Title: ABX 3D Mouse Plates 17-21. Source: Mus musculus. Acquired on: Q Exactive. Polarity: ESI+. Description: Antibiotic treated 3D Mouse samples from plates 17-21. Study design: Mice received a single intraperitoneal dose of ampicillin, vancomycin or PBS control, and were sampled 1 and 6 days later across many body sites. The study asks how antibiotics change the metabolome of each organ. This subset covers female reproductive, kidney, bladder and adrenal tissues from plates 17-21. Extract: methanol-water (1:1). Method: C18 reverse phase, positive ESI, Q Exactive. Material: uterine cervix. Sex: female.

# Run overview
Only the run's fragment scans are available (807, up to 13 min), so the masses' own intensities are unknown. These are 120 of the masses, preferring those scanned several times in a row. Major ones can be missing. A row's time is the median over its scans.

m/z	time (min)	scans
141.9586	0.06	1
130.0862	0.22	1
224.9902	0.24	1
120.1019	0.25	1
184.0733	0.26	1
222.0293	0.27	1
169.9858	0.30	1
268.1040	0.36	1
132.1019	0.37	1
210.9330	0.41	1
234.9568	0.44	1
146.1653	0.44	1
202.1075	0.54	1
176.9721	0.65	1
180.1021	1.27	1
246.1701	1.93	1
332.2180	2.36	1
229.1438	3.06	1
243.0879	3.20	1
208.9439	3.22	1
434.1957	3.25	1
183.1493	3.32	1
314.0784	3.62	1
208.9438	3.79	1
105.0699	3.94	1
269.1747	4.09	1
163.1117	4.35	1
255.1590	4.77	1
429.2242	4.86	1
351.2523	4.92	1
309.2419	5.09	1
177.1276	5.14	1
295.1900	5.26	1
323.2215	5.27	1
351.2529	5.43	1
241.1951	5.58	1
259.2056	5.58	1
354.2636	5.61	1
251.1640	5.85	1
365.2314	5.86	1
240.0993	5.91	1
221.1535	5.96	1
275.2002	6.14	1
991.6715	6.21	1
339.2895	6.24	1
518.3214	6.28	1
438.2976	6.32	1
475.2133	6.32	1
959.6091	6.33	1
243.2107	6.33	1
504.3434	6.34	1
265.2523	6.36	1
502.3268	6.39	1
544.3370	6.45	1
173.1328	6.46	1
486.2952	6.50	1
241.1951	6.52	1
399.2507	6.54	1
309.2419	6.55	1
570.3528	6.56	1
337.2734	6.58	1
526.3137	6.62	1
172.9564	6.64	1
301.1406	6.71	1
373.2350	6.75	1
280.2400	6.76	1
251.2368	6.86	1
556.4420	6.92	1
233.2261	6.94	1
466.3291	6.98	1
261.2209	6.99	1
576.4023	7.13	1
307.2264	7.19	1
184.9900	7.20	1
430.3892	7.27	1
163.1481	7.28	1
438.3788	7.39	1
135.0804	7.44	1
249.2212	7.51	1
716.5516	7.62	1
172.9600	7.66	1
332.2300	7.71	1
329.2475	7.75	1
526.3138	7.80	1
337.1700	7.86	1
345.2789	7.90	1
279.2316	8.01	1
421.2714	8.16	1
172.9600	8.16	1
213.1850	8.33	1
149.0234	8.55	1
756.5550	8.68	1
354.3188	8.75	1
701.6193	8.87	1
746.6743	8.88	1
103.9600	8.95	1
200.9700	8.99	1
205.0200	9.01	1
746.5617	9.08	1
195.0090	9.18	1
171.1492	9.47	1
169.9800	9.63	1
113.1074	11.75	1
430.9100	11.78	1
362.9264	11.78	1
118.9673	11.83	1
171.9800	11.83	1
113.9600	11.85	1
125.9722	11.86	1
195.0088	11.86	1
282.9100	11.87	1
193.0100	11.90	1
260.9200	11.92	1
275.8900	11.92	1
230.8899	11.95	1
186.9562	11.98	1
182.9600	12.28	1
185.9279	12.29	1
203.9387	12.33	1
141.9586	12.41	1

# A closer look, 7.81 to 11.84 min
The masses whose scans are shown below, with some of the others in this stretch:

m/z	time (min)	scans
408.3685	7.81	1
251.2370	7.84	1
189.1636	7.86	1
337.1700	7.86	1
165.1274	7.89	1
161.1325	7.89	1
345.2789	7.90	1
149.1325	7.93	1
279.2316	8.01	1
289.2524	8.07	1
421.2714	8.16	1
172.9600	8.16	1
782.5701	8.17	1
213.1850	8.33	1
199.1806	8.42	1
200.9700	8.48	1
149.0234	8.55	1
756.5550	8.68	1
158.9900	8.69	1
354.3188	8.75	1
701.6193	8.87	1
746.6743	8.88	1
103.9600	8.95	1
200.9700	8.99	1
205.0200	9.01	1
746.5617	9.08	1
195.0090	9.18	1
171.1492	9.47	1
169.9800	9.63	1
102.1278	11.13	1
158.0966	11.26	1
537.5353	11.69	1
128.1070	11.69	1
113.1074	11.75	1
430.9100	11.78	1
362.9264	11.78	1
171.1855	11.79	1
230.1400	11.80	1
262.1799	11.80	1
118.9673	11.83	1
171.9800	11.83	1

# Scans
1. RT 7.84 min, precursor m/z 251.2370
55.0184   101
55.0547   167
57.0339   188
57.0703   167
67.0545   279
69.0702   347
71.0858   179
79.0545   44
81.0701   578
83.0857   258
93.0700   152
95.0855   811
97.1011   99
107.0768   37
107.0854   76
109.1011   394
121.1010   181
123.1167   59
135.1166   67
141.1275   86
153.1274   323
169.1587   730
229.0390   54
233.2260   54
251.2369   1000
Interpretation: The ion is C17H31O+.
Assigned peaks:
- 55.0184 = C3H3O+
- 55.0547 = C4H7+
- 57.0339 = C3H5O+
- 57.0703 = C4H9+
- 67.0545 = C5H7+
- 69.0702 = C5H9+
- 71.0858 = C5H11+
- 79.0545 = C6H7+
- 81.0701 = C6H9+
- 83.0857 = C6H11+
- 93.0700 = C7H9+
- 95.0855 = C7H11+
- 97.1011 = C7H13+
- 107.0854 = C8H11+
- 109.1011 = C8H13+
- 121.1010 = C9H13+
- 123.1167 = C9H15+
- 135.1166 = C10H15+
- 141.1275 = C9H17O+
- 153.1274 = C10H17O+ (C7H14 lost)
- 169.1587 = C11H21O+ (C6H10 lost)
- 233.2260 = C17H29+ (H2O lost)
- 251.2369 = C17H31O+ (precursor)

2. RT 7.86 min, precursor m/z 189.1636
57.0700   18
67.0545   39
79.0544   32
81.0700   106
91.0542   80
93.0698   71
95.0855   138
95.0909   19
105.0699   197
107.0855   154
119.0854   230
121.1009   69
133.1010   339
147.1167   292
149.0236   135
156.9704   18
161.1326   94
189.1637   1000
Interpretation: The ion is C14H21+.
Assigned peaks:
- 57.0700 = C4H9+
- 67.0545 = C5H7+
- 79.0544 = C6H7+
- 81.0700 = C6H9+
- 91.0542 = C7H7+ (C7H14 lost)
- 93.0698 = C7H9+ (C7H12 lost)
- 95.0855 = C7H11+ (C7H10 lost)
- 105.0699 = C8H9+ (C6H12 lost)
- 107.0855 = C8H11+ (C6H10 lost)
- 119.0854 = C9H11+ (C5H10 lost)
- 121.1009 = C9H13+ (C5H8 lost)
- 133.1010 = C10H13+ (C4H8 lost)
- 147.1167 = C11H15+ (C3H6 lost)
- 161.1326 = C12H17+ (C2H4 lost)
- 189.1637 = C14H21+ (precursor)
Candidates for C14H22O [M+H-H2O]+, with the chance of each:
- 9% C=C(C)C1CCC2(C)CCC(O)C=C2C1
- 3% CC1(O)CCC2C=CCC3C(C21)C3(C)C (in silico)
- 3% CC1=CC2(C=CC(C)O2)C(C(C)C)CC1
- 85% other

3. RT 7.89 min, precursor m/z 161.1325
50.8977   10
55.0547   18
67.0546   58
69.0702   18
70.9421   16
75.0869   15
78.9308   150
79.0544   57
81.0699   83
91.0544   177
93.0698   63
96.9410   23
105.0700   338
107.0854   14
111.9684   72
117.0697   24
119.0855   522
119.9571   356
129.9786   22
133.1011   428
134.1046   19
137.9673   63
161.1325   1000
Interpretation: The ion is C12H17+.
Assigned peaks:
- 67.0546 = C5H7+ (C7H10 lost)
- 79.0544 = C6H7+ (C6H10 lost)
- 81.0699 = C6H9+ (C6H8 lost)
- 91.0544 = C7H7+ (C5H10 lost)
- 93.0698 = C7H9+ (C5H8 lost)
- 105.0700 = C8H9+ (C4H8 lost)
- 117.0697 = C9H9+ (C3H8 lost)
- 119.0855 = C9H11+ (C3H6 lost)
- 133.1011 = C10H13+ (C2H4 lost)
- 161.1325 = C12H17+ (precursor)
Candidates for C12H18O [M+H-H2O]+, with the chance of each:
- 13% CC1(C)C2CC=C(C3(O)CC3)C1C2
- 8% 2-ethenyl-6-ethylidenebicyclo[2.2.2]octan-2-ol, C=CC1(O)CC2CCC1C(=CC)C2
- 79% other

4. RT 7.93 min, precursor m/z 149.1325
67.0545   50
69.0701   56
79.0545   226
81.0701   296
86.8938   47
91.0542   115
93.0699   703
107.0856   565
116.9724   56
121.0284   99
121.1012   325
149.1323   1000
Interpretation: The ion is C11H17+.
Assigned peaks:
- 67.0545 = C5H7+ (C6H10 lost)
- 69.0701 = C5H9+ (C6H8 lost)
- 79.0545 = C6H7+ (C5H10 lost)
- 81.0701 = C6H9+ (C5H8 lost)
- 91.0542 = C7H7+ (C4H10 lost)
- 93.0699 = C7H9+ (C4H8 lost)
- 107.0856 = C8H11+ (C3H6 lost)
- 121.1012 = C9H13+ (C2H4 lost)
- 149.1323 = C11H17+ (precursor)

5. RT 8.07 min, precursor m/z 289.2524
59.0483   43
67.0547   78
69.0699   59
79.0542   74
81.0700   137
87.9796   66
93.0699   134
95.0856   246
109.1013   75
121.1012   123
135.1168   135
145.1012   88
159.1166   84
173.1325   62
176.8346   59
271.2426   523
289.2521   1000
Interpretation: The ion is C20H33O+.
Assigned peaks:
- 59.0483 = C3H7O+
- 67.0547 = C5H7+
- 69.0699 = C5H9+
- 79.0542 = C6H7+
- 81.0700 = C6H9+
- 93.0699 = C7H9+
- 95.0856 = C7H11+
- 109.1013 = C8H13+
- 121.1012 = C9H13+
- 135.1168 = C10H15+
- 145.1012 = C11H13+
- 159.1166 = C12H15+
- 173.1325 = C13H17+
- 271.2426 = C20H31+ (H2O lost)
- 289.2521 = C20H33O+ (precursor)

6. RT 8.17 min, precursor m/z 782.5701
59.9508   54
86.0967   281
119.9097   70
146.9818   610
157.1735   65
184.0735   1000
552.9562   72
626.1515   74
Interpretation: The ion is C42H82NNaO8P+.
Assigned peaks:
- 86.0967 = C5H12N+
- 146.9818 = C2H5NaO4P+

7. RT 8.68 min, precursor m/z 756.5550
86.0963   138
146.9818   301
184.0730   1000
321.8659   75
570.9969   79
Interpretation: Likely the lipid PC 34:3 (C42H78NO8P, [M+H]+). This scan alone may not settle the call.
Assigned peaks:
- 86.0963 = C5H12N+
- 184.0730 = C5H15NO4P+

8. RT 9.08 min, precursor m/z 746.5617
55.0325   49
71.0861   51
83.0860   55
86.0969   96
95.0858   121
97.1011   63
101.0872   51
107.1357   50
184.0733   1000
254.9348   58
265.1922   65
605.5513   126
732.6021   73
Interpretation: Small ions: 97.1011 C7H13+, 95.0858 C7H11+, 86.0969 C5H12N+, 83.0860 C6H11+, 71.0861 C5H11+.

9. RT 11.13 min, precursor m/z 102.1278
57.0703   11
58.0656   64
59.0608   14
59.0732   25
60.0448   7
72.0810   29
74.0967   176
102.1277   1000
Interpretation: Likely Triethylamine, CCN(CC)CC (C6H15N, [M+H]+).
Assigned peaks:
- 57.0703 = C4H9+ (C2H7N lost)
- 58.0656 = C3H8N+ (C3H8 lost)
- 72.0810 = C4H10N+ (C2H6 lost)
- 74.0967 = C4H12N+ (C2H4 lost)
- 102.1277 = C6H16N+ (precursor)
Candidates for C6H15N [M+H]+, with the chance of each:
- 76% Triethylamine, CCN(CC)CC
- 24% other

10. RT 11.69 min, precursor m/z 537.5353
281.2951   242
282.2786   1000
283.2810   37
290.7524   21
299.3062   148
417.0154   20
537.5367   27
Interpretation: Likely formula C34H68N2O2 ([M+H]+, ion C34H69N2O2+).
Assigned peaks:
- 281.2951 = C18H37N2+
- 282.2786 = C18H36NO+
- 299.3062 = C18H39N2O+
- 537.5367 = C34H69N2O2+ (precursor)
Candidates for C34H68N2O2 [M+H]+, with the chance of each:
- 57% N-[2-(hexadecanoylamino)ethyl]hexadecanamide, CCCCCCCCCCCCCCCC(=O)NCCNC(=O)CCCCCCCCCCCCCCC
- 43% other

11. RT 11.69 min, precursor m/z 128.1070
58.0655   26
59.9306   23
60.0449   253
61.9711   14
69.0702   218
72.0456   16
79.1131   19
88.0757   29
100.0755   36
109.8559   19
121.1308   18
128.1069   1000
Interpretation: The ion is C7H14NO+.
Assigned peaks:
- 58.0655 = C3H8N+ (C4H6O lost)
- 60.0449 = C2H6NO+ (C5H8 lost)
- 69.0702 = C5H9+ (C2H5NO lost)
- 88.0757 = C4H10NO+ (C3H4 lost)
- 100.0755 = C5H10NO+ (C2H4 lost)
- 128.1069 = C7H14NO+ (precursor)
Candidates for C7H13NO [M+H]+, with the chance of each:
- 17% N-cyclopentylacetamide, CC(=O)NC1CCCC1
- 4% 2,4,4-trimethyl-5,6-dihydro-1,3-oxazine, CC1=NC(C)(C)CCO1
- 79% other

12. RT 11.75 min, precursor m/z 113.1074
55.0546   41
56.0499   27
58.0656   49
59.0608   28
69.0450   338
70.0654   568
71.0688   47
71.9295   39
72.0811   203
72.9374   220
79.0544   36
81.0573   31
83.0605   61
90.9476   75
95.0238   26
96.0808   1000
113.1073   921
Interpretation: Likely formula C6H12N2 ([M+H]+, ion C6H13N2+).
Assigned peaks:
- 55.0546 = C4H7+ (C2H6N2 lost)
- 58.0656 = C3H8N+ (C3H5N lost)
- 69.0450 = C3H5N2+ (C3H8 lost)
- 70.0654 = C4H8N+ (C2H5N lost)
- 72.0811 = C4H10N+ (C2H3N lost)
- 83.0605 = C4H7N2+ (C2H6 lost)
- 96.0808 = C6H10N+ (NH3 lost)
- 113.1073 = C6H13N2+ (precursor)
Candidates for C6H12N2 [M+H]+, with the chance of each:
- 6% 2,4,5-trimethyl-2,3-dihydro-1H-imidazole, CC1=C(C)NC(C)N1
- 6% 5,6-dimethyl-1,2,3,6-tetrahydropyrazine, CC1=NCCNC1C
- 88% other

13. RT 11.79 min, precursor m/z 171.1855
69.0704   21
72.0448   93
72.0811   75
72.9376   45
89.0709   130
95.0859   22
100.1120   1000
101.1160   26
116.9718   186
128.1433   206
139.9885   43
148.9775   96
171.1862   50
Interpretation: The ion is C10H23N2+.
Assigned peaks:
- 72.0811 = C4H10N+ (C6H13N lost)
- 100.1120 = C6H14N+ (C4H9N lost)
- 128.1433 = C8H18N+ (C2H5N lost)
- 171.1862 = C10H23N2+ (precursor)

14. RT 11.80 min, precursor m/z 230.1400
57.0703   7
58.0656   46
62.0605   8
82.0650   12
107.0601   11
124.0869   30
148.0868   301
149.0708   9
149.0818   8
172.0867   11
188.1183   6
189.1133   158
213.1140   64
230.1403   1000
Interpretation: The ion is C12H16N5+.
Assigned peaks:
- 58.0656 = C3H8N+
- 82.0650 = C5H8N+
- 124.0869 = C6H10N3+
- 148.0868 = C8H10N3+ (C4H6N2 lost)
- 189.1133 = C10H13N4+ (C2H3N lost)
- 213.1140 = C12H13N4+ (NH3 lost)
- 230.1403 = C12H16N5+ (precursor)

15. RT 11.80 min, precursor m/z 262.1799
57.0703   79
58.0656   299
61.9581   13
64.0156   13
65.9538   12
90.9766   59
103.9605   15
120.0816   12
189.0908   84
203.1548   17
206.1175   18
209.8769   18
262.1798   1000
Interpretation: Best ion formula, uncertain: C16H24NO2+.
Assigned peaks:
- 57.0703 = C4H9+
- 58.0656 = C3H8N+
- 120.0816 = C8H10N+
- 189.0908 = C12H13O2+ (C4H11N lost)
- 206.1175 = C12H16NO2+ (C4H8 lost)
- 262.1798 = C16H24NO2+ (precursor)
Candidates for C16H23NO2 [M+H]+, with the chance of each:
- 15% (2,2,6,6-tetramethylpiperidin-4-yl) benzoate, CC1(C)CC(OC(=O)c2ccccc2)CC(C)(C)N1
- 85% other

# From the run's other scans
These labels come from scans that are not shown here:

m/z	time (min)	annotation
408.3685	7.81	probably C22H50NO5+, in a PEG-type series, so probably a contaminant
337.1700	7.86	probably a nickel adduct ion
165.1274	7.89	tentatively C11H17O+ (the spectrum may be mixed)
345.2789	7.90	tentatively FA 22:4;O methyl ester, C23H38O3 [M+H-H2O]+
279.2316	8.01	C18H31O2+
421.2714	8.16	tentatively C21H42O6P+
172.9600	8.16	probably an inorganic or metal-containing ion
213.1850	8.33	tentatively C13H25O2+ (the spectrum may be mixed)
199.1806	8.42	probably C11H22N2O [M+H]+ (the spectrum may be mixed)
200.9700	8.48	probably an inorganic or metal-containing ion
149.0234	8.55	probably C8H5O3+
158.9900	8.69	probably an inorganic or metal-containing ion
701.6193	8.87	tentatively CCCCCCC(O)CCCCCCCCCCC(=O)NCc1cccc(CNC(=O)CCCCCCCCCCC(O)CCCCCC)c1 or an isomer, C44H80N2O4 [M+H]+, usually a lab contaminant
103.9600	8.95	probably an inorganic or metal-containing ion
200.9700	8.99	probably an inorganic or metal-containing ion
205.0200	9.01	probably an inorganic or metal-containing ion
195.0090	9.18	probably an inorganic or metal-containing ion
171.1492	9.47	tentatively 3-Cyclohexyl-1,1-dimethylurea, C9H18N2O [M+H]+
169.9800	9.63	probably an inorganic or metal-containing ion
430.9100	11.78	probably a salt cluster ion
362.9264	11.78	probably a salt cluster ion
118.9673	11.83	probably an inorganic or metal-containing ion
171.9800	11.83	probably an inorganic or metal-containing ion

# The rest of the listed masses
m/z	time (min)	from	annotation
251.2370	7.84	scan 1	C17H31O+
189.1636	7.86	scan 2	C14H21+
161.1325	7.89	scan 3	C12H17+
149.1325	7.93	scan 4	C11H17+
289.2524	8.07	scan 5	C20H33O+
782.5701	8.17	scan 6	C42H82NNaO8P+
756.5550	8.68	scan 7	likely PC 34:3, C42H78NO8P [M+H]+
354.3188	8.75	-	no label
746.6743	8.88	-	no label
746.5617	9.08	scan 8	no label
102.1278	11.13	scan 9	likely Triethylamine, C6H15N [M+H]+, usually a lab contaminant
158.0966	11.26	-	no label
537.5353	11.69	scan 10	probably C34H68N2O2 [M+H]+
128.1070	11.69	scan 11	C7H14NO+
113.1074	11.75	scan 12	probably C6H12N2 [M+H]+
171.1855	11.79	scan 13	C10H23N2+
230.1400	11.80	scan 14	C12H16N5+
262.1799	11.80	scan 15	tentatively C16H24NO2+